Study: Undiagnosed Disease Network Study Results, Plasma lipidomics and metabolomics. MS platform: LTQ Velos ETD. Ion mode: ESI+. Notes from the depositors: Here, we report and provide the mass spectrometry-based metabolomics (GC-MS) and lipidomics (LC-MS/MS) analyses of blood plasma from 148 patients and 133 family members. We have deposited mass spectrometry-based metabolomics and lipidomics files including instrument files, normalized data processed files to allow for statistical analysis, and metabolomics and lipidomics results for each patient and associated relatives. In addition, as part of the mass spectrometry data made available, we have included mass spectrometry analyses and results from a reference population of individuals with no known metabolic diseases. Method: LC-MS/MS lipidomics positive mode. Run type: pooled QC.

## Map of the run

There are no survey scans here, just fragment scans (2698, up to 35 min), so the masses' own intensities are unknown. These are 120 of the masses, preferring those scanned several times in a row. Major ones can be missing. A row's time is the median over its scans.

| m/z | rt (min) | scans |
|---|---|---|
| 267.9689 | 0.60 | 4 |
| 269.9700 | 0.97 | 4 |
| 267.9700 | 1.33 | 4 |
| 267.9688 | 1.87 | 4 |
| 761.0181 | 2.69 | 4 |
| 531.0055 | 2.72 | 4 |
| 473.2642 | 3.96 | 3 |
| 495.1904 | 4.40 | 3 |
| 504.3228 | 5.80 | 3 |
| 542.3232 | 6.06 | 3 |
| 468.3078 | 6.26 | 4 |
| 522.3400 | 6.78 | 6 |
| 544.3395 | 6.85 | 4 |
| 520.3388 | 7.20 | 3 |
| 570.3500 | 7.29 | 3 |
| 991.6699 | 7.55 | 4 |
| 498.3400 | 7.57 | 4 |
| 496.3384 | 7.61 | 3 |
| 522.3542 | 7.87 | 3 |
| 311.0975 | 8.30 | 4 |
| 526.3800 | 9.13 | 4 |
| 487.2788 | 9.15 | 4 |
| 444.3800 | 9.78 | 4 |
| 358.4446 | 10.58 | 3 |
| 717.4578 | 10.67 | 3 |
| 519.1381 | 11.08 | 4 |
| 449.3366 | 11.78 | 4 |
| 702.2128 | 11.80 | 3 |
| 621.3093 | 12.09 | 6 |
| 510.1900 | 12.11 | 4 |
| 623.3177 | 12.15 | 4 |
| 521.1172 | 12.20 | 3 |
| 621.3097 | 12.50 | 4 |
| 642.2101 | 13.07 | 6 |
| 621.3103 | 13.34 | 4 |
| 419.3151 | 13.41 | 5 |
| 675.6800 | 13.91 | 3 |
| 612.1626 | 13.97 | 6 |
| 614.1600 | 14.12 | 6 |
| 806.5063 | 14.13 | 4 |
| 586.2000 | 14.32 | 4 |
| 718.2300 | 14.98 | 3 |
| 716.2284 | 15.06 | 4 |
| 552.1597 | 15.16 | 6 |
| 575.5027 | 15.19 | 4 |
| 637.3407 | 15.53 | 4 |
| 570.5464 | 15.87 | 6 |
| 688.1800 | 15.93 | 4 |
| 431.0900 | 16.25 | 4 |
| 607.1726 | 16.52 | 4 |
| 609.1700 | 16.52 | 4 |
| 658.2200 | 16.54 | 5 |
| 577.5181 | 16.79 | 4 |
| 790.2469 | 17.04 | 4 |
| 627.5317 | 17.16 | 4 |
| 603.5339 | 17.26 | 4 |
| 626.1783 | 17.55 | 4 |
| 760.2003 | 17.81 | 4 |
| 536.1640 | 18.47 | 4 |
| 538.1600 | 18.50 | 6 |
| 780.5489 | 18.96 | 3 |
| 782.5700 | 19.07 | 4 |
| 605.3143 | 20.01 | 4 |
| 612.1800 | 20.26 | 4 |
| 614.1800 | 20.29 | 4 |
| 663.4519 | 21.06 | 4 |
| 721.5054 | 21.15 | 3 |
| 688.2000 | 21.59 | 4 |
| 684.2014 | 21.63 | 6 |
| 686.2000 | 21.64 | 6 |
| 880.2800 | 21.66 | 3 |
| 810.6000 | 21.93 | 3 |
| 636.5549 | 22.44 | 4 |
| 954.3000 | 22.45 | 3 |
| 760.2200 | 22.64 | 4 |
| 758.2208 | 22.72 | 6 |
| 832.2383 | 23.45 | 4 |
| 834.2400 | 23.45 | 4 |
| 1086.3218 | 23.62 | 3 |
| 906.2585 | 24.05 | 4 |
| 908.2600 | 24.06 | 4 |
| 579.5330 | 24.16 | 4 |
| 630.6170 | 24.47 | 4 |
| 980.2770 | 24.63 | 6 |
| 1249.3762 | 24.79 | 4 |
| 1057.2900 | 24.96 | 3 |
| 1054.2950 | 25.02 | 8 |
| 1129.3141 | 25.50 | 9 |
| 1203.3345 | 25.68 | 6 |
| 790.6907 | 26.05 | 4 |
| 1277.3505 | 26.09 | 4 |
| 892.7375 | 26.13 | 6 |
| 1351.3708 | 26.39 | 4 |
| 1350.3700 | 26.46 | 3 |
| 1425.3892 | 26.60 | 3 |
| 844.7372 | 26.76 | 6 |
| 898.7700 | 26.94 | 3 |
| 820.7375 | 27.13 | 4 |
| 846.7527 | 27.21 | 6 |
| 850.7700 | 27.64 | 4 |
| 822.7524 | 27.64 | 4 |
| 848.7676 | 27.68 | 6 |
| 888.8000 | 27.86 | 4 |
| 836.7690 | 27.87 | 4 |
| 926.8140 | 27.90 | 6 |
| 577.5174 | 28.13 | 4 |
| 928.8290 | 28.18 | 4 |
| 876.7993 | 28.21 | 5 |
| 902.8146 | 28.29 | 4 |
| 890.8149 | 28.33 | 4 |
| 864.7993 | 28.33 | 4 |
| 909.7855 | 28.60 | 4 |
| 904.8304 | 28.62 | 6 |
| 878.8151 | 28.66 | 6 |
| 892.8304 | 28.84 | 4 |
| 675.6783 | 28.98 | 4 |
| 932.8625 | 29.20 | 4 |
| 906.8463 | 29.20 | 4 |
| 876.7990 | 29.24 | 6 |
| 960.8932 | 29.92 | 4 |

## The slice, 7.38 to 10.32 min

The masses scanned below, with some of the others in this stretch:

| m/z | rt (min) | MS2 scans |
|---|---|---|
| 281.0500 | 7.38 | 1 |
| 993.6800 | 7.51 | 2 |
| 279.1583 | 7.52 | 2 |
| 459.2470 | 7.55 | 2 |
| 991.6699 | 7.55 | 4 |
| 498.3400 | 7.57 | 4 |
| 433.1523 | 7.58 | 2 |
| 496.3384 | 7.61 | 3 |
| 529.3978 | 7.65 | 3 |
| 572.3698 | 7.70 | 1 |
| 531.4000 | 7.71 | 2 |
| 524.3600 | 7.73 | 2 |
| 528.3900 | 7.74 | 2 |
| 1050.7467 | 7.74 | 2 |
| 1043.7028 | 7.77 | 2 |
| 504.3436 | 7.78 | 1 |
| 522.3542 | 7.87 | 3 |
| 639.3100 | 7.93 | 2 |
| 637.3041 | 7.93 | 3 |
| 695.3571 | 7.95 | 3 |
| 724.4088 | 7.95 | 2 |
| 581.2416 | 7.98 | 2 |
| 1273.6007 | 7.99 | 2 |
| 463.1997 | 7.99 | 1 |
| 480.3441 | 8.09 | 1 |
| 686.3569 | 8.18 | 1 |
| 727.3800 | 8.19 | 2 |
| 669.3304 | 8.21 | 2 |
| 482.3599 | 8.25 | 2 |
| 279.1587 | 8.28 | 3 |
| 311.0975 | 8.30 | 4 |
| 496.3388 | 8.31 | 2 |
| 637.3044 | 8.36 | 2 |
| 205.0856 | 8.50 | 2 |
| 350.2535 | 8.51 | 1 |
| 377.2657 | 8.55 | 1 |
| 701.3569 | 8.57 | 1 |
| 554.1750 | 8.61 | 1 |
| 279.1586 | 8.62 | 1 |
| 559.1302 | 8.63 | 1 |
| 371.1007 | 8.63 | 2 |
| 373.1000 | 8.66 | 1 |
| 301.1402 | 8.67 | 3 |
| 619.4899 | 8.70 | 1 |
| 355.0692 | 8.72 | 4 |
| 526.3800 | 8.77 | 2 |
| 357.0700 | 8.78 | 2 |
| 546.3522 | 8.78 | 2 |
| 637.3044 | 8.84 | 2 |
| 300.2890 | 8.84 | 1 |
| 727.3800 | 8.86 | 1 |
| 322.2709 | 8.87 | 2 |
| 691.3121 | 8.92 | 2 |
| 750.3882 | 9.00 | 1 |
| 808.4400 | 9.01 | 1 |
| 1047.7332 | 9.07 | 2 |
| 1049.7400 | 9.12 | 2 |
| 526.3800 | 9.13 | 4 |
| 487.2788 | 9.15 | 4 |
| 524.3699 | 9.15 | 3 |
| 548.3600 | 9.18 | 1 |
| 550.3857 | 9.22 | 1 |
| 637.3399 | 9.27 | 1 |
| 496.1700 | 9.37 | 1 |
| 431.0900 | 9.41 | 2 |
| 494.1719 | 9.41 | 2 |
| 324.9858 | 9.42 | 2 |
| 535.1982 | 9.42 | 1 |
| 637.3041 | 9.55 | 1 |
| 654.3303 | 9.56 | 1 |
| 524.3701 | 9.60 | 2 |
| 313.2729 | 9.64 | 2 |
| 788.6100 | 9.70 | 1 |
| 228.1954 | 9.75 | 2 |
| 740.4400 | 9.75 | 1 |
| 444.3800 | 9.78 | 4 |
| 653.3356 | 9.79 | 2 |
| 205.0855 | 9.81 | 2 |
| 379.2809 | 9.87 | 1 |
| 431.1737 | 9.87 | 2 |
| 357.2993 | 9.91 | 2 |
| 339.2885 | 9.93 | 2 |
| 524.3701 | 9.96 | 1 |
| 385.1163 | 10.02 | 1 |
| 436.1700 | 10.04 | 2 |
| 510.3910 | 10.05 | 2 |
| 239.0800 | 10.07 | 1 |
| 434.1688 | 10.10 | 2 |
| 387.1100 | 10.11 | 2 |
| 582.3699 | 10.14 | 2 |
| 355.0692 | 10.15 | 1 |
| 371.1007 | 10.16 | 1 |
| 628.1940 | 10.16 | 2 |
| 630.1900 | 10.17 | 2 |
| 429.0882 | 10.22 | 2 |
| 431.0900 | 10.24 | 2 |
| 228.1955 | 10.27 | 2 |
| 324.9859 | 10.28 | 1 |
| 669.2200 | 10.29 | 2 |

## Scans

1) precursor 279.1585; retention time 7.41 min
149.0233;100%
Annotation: Tentatively Dibutyl phthalate, CCCCOC(=O)c1ccccc1C(=O)OCCCC or a related isomer (C16H22O4, [M+H]+). Likely class: Benzene and substituted derivatives.
Peak formulas, by exact mass:
149.0233 C8H5O3+

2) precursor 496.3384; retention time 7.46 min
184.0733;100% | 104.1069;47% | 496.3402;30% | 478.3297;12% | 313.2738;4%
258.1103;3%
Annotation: Level 3: LPC 16:0 | C24H50NO7P | [M+H]+.
Peak formulas, by exact mass:
104.1069 C5H14NO+
184.0733 C5H15NO4P+
478.3297 C24H49NO6P+
496.3402 precursor

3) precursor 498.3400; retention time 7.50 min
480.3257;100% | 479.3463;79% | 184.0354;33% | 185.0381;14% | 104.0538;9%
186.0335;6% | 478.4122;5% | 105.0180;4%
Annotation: Tentative composition C27H48NO7+. A better scan would help confirm this.

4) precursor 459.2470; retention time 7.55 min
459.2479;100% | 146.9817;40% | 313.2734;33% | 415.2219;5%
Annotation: Tentatively C=COP(=O)(O)OCC(O)COC(=O)CCCCCCCCCCCCCCC or a related isomer (C21H41O7P, [M+Na]+). Likely class: Glycerophospholipids.
Peak formulas, by exact mass:
146.9817 C2H5NaO4P+
313.2734 C19H37O3+
415.2219 C19H37NaO6P+
459.2479 precursor
Chance of each structure for C21H41O7P [M+Na]+:
C=COP(=O)(O)OCC(O)COC(=O)CCCCCCCCCCCCCCC 0.25
CCCCCCCCCCCCCCCC(=O)OCC(O)COP1(=O)OCCO1 (in silico) 0.10
something else 0.65

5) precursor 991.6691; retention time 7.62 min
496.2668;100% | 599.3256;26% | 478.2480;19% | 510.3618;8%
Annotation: Comes out with scan 2, and the two masses fit one molecule, C24H50NO7P, as [M+H]+ there and [2M+H]+ here. That would make the ion C48H101N2O14P2+.
Peak formulas, by exact mass:
496.2668 C22H43NO9P+

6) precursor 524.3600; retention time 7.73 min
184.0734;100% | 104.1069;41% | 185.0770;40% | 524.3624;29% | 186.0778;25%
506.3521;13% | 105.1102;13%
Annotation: Tentative composition C26H53NO7P+. The selected precursor is its M+2 isotope peak.

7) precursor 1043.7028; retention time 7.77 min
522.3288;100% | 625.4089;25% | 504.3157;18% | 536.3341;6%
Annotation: Tentative composition C52H105N2O14P2+. A better scan would help confirm this. Much of the strong signal is not assigned to this ion.

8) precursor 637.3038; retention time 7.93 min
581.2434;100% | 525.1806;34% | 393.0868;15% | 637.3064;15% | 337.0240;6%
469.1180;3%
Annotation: Tentative composition C33H51O8P2+. This ion alone may not settle the call.
Peak formulas, by exact mass:
337.0240 C11H15O8P2+
393.0868 C15H23O8P2+
525.1806 C25H35O8P2+
581.2434 C29H43O8P2+
637.3064 precursor

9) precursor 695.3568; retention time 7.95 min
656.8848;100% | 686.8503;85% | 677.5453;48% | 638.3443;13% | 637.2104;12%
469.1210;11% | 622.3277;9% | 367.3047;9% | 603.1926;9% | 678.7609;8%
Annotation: Tentative composition C35H57N2O8P2+. This ion alone may not settle the call. Much of the strong signal is not assigned to this ion.

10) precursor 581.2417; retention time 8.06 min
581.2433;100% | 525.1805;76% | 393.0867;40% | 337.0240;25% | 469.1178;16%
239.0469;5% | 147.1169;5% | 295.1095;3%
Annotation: Tentative formulas, best first: C29H43O8P2+, score 0.22. Neutral losses: C4H8 to 525.1805. Low-mass fragments fit 147.1169 C11H15+.

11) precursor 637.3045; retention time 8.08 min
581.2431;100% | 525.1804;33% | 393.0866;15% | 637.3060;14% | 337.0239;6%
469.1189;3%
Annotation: Tentative composition C33H51O8P2+. This ion alone may not settle the call.
Peak formulas, by exact mass:
337.0239 C11H15O8P2+
393.0866 C15H23O8P2+
525.1804 C25H35O8P2+
581.2431 C29H43O8P2+
637.3060 precursor

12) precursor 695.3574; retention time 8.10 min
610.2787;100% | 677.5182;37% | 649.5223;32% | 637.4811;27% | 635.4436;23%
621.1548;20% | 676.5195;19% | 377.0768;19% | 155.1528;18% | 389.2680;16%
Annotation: Tentative composition C35H57N2O8P2+. This ion alone may not settle the call.

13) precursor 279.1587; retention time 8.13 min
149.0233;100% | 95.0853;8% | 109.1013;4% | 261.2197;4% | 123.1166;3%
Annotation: Tentatively Dibutyl phthalate, CCCCOC(=O)c1ccccc1C(=O)OCCCC or a related isomer (C16H22O4, [M+H]+). Likely class: Benzene and substituted derivatives.
Peak formulas, by exact mass:
95.0853 C7H11+
109.1013 C8H13+
149.0233 C8H5O3+

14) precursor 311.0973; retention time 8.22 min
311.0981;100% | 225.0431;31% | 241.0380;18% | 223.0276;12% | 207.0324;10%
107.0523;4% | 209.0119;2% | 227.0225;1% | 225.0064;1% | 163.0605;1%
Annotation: Likely siloxane background ion.

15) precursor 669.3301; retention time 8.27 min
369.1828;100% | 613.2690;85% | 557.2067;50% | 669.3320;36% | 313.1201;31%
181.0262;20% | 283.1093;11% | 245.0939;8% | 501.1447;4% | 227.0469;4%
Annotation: Tentative formulas, best first: C34H55O9P2+, score 0.23. Neutral losses: C4H8 to 613.2690.

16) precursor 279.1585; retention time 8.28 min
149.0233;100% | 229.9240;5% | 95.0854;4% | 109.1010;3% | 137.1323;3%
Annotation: Tentatively Dibutyl phthalate, CCCCOC(=O)c1ccccc1C(=O)OCCCC or a related isomer (C16H22O4, [M+H]+). Likely class: Benzene and substituted derivatives.
Peak formulas, by exact mass:
95.0854 C7H11+
149.0233 C8H5O3+

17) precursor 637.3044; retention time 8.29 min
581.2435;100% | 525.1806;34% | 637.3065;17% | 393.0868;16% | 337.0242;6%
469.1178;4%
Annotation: Tentative formulas, best first: C29H49O15+, score 0.78. Assuming C29H49O15+: assigned product ions: 581.2435 C25H41O15+, 525.1806 C21H33O15+, 393.0868 C11H21O15+. Neutral losses: C4H8 to 581.2435.

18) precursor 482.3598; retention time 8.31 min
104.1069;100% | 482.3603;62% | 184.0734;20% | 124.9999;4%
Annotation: Probably LPC O-16:0, C24H52NO6P, as [M+H]+.
Peak formulas, by exact mass:
104.1069 C5H14NO+
184.0734 C5H15NO4P+
482.3603 precursor

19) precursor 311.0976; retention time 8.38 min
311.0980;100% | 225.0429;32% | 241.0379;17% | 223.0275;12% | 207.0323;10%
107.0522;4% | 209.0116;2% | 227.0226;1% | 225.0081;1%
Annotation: Likely siloxane background ion.

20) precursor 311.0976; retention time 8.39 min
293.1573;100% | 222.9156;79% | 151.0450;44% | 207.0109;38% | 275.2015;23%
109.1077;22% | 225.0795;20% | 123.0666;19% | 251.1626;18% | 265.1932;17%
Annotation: Likely siloxane background ion. A better scan would help confirm this.

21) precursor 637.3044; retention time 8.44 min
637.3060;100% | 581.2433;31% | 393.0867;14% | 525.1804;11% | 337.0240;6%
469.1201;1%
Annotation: Tentative formulas, best first: C29H49O15+, score 0.86. If right, neutral C29H48O15, [M+H]+. Assuming C29H49O15+: assigned product ions: 581.2433 C25H41O15+, 525.1804 C21H33O15+, 393.0867 C11H21O15+. Neutral losses: C4H8 to 581.2433.

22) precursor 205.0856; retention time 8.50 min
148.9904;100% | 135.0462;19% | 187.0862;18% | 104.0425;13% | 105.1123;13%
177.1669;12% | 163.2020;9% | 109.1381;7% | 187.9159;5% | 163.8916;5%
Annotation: Tentative composition C12H13O3+. A better scan would help confirm this. Much of the strong signal is not assigned to this ion.

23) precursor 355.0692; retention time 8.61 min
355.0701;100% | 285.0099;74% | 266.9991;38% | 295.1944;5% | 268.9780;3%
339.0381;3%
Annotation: Likely siloxane background ion.

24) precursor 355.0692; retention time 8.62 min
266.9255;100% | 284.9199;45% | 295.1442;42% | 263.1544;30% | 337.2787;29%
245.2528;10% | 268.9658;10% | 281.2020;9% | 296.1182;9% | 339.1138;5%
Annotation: Likely siloxane background ion. A better scan would help confirm this.

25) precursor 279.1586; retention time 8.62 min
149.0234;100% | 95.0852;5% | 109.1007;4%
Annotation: Tentatively Dibutyl phthalate, CCCCOC(=O)c1ccccc1C(=O)OCCCC or a related isomer (C16H22O4, [M+H]+). Likely class: Benzene and substituted derivatives.
Peak formulas, by exact mass:
95.0852 C7H11+
149.0234 C8H5O3+

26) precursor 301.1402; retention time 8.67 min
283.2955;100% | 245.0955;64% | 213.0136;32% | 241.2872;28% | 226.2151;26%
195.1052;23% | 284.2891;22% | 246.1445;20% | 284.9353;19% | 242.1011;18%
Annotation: Tentative composition C16H22NaO4+.

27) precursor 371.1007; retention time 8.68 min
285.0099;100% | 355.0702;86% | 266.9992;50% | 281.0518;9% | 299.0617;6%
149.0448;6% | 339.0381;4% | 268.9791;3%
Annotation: Likely siloxane background ion. A better scan would help confirm this.

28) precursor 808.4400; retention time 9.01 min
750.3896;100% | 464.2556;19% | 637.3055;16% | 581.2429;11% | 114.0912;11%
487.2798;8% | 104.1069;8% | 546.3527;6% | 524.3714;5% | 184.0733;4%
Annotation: Low-mass fragments fit 114.0912 C6H12NO+, 104.1069 C5H14NO+.

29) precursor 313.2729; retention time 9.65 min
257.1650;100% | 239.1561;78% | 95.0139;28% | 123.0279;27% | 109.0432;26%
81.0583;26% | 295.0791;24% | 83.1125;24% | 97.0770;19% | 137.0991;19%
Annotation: The ion is C19H37O3+. A better scan would help confirm this. Much of the strong signal is not assigned to this ion.

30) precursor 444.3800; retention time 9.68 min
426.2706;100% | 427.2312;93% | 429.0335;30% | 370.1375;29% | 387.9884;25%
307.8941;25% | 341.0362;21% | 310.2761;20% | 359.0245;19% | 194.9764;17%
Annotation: Likely siloxane background ion. A better scan would help confirm this.

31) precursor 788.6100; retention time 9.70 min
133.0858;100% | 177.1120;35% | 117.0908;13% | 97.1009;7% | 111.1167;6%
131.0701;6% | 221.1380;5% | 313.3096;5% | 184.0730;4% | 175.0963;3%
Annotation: Tentatively CCCCCCCCCCCCCCCCOCCOCCOCCOCCOCCOCCOCCOCCOCCOCCOCCOCCO or a related isomer (C40H82O13, [M+NH4]+). Likely class: Organooxygen compounds.
Peak formulas, by exact mass:
97.1009 C7H13+
111.1167 C8H15+
117.0908 C6H13O2+
131.0701 C6H11O3+
133.0858 C6H13O3+
177.1120 C8H17O4+
221.1380 C10H21O5+
313.3096 C20H41O2+

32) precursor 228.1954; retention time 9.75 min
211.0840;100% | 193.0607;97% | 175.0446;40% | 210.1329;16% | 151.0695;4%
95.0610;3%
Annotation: Tentative composition C13H26NO2+. A better scan would help confirm this. Much of the strong signal is not assigned to this ion.

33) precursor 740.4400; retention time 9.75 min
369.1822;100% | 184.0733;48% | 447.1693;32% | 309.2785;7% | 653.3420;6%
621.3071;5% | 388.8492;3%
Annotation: Tentative formulas, best first: C48H58N3O4+, score 0.08.

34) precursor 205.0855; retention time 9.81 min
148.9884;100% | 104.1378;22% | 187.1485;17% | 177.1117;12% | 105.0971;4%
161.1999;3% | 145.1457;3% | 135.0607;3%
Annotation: Tentative composition C12H13O3+. A better scan would help confirm this. Much of the strong signal is not assigned to this ion.

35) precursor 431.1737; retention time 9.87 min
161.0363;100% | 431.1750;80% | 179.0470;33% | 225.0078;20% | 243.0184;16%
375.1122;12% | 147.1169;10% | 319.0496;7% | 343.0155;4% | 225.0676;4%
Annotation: Tentative composition C20H33O6P2+.
Peak formulas, by exact mass:
147.1169 C11H15+
161.0363 C6H10O3P+
225.0078 C6H11O5P2+
225.0676 C11H14O3P+
243.0184 C6H13O6P2+
319.0496 C12H17O6P2+
375.1122 C16H25O6P2+
431.1750 precursor
Chance of each structure for C20H32O6P2 [M+H]+:
COP1OCC2(CO1)COP(Oc1ccc(C(C)(C)C)cc1C(C)(C)C)OC2 (in silico) 0.18
something else 0.82

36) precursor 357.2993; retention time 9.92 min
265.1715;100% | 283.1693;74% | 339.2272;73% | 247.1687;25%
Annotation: The ion is C21H41O4+. A better scan would help confirm this. Much of the strong signal is not assigned to this ion.

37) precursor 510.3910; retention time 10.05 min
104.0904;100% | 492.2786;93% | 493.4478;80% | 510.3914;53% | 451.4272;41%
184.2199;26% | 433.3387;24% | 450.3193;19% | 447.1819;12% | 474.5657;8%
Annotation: Tentative composition C26H57NO6P+. A better scan would help confirm this.

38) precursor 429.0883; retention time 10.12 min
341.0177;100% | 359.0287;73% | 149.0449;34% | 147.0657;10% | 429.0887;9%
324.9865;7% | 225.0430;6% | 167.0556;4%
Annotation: Likely siloxane background ion.

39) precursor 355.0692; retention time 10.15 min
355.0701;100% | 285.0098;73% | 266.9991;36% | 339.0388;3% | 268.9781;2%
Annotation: Likely siloxane background ion.

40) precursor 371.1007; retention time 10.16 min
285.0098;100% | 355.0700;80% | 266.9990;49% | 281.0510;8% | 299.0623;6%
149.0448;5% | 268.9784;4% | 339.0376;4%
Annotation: Likely siloxane background ion. A better scan would help confirm this.

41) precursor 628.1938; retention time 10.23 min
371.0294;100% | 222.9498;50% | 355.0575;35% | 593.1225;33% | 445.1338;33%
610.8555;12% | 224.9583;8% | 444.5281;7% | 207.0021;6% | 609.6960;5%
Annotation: Likely siloxane background ion. A better scan would help confirm this.

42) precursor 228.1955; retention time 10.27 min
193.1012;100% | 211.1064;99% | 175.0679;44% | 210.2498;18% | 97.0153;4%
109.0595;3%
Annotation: Tentative composition C13H26NO2+. A better scan would help confirm this. Much of the strong signal is not assigned to this ion.

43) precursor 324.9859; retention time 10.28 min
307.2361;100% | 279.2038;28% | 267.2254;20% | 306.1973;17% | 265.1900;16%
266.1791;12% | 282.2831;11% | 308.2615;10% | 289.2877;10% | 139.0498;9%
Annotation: No confident match or formula.

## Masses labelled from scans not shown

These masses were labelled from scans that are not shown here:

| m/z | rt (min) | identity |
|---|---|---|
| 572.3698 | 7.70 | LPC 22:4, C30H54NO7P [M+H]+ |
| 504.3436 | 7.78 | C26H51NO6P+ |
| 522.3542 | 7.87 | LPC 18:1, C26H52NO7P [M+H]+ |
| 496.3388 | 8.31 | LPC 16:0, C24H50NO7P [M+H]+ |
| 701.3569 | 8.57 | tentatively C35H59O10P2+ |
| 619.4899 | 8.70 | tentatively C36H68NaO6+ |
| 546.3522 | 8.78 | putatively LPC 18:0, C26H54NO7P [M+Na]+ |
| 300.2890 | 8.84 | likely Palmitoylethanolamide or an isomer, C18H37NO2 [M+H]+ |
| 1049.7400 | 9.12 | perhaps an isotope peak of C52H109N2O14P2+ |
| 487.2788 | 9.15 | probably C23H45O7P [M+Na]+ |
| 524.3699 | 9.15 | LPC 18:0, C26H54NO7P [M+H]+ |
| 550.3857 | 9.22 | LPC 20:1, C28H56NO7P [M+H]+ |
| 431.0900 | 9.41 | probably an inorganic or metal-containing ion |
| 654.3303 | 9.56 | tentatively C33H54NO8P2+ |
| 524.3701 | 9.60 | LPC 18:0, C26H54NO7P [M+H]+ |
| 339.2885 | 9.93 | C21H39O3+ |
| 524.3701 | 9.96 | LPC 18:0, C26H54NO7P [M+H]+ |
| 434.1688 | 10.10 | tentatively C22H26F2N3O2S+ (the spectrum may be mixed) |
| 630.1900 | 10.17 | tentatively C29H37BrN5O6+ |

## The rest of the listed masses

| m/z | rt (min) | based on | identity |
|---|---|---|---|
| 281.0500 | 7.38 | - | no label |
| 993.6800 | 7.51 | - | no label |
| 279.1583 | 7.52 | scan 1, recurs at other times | tentatively Dibutyl phthalate or an isomer, C16H22O4 [M+H]+, usually a lab contaminant (perhaps background, or a peak's tail) |
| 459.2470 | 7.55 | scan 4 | tentatively C=COP(=O)(O)OCC(O)COC(=O)CCCCCCCCCCCCCCC or an isomer, C21H41O7P [M+Na]+ |
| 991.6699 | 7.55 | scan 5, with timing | probably [2M+H]+ of the molecule that gives 496.3384 (LPC 16:0) |
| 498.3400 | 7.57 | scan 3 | tentatively C27H48NO7+ |
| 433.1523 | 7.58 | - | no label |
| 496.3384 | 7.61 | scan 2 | LPC 16:0, C24H50NO7P [M+H]+ |
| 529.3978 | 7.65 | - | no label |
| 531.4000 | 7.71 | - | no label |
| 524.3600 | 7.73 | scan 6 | perhaps an isotope peak of C26H53NO7P+ |
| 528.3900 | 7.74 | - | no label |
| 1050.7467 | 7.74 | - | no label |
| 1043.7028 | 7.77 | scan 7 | tentatively C52H105N2O14P2+ (the spectrum may be mixed) |
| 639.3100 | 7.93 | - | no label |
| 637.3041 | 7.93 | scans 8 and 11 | tentatively C33H51O8P2+ |
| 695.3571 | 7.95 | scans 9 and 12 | tentatively C35H57N2O8P2+ (the spectrum may be mixed) |
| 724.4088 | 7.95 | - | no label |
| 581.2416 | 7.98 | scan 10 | no label |
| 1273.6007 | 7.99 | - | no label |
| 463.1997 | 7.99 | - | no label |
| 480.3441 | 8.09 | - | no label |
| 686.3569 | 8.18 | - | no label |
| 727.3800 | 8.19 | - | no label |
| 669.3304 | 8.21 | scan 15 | no label |
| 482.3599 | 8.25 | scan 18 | likely LPC O-16:0, C24H52NO6P [M+H]+ |
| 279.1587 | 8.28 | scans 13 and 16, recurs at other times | tentatively Dibutyl phthalate or an isomer, C16H22O4 [M+H]+, usually a lab contaminant (perhaps background, or a peak's tail) |
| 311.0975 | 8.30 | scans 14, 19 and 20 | probably a siloxane background ion |
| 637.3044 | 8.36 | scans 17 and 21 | no label |
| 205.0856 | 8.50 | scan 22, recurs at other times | tentatively C12H13O3+ (the spectrum may be mixed) (perhaps background, or a peak's tail) |
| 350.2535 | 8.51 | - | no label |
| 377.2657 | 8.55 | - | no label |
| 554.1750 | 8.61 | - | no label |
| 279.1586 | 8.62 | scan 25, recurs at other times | tentatively Dibutyl phthalate or an isomer, C16H22O4 [M+H]+, usually a lab contaminant (perhaps background, or a peak's tail) |
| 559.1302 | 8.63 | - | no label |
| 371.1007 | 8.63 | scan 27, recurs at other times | probably a siloxane background ion (perhaps background, or a peak's tail) |
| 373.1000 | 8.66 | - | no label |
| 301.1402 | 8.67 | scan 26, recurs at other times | tentatively C16H22NaO4+ (perhaps background, or a peak's tail) |
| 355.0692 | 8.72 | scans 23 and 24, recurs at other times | probably a siloxane background ion (perhaps background, or a peak's tail) |
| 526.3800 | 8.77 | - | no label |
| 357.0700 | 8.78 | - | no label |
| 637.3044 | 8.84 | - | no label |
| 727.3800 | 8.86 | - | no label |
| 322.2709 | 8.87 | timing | probably [M+Na]+ of the molecule that gives 300.2890 (likely Palmitoylethanolamide or an isomer) |
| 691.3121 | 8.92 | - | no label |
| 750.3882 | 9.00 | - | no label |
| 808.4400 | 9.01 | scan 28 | no label |
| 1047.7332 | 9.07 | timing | probably [2M+H]+ of the molecule that gives 524.3699 (LPC 18:0) |
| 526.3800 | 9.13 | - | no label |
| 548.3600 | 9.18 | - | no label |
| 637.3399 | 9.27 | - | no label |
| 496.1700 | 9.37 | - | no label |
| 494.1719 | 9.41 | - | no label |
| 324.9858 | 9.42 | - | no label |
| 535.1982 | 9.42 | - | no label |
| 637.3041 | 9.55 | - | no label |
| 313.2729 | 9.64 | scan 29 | probably C19H37O3+ (the spectrum may be mixed) |
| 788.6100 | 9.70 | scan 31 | tentatively CCCCCCCCCCCCCCCCOCCOCCOCCOCCOCCOCCOCCOCCOCCOCCOCCOCCO or an isomer, C40H82O13 [M+NH4]+, usually a lab contaminant |
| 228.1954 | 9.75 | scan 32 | tentatively C13H26NO2+ (the spectrum may be mixed) |
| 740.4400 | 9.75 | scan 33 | no label |
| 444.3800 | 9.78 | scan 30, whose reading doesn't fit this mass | no label |
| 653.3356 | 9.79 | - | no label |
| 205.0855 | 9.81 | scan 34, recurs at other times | tentatively C12H13O3+ (the spectrum may be mixed) (perhaps background, or a peak's tail) |
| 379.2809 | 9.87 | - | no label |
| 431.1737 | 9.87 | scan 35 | tentatively C20H33O6P2+ |
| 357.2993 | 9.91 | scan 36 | probably C21H41O4+ (the spectrum may be mixed) |
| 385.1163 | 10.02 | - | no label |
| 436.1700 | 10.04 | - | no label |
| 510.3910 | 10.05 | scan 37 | tentatively C26H57NO6P+ |
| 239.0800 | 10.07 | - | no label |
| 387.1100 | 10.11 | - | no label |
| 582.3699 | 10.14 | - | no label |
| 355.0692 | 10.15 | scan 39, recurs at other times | probably a siloxane background ion (perhaps background, or a peak's tail) |
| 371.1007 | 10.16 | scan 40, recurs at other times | probably a siloxane background ion (perhaps background, or a peak's tail) |
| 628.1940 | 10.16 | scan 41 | probably a siloxane background ion |
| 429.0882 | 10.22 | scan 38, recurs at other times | probably a siloxane background ion (perhaps background, or a peak's tail) |
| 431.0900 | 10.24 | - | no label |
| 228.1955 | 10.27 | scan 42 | tentatively C13H26NO2+ (the spectrum may be mixed) |
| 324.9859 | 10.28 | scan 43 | no label |
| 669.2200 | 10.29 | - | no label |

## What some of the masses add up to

- At 7.61 min, 2 masses probably come from one molecule, LPC 16:0 (C24H50NO7P): 496.3384 [M+H]+ and 991.6699 [2M+H]+.
- At 8.84 min, 2 masses probably come from one molecule, likely Palmitoylethanolamide or an isomer (C18H37NO2): 300.2890 [M+H]+ and 322.2709 [M+Na]+.
- At 9.15 min, 2 masses probably come from one molecule, LPC 18:0 (C26H54NO7P): 524.3699 [M+H]+ and 1047.7332 [2M+H]+.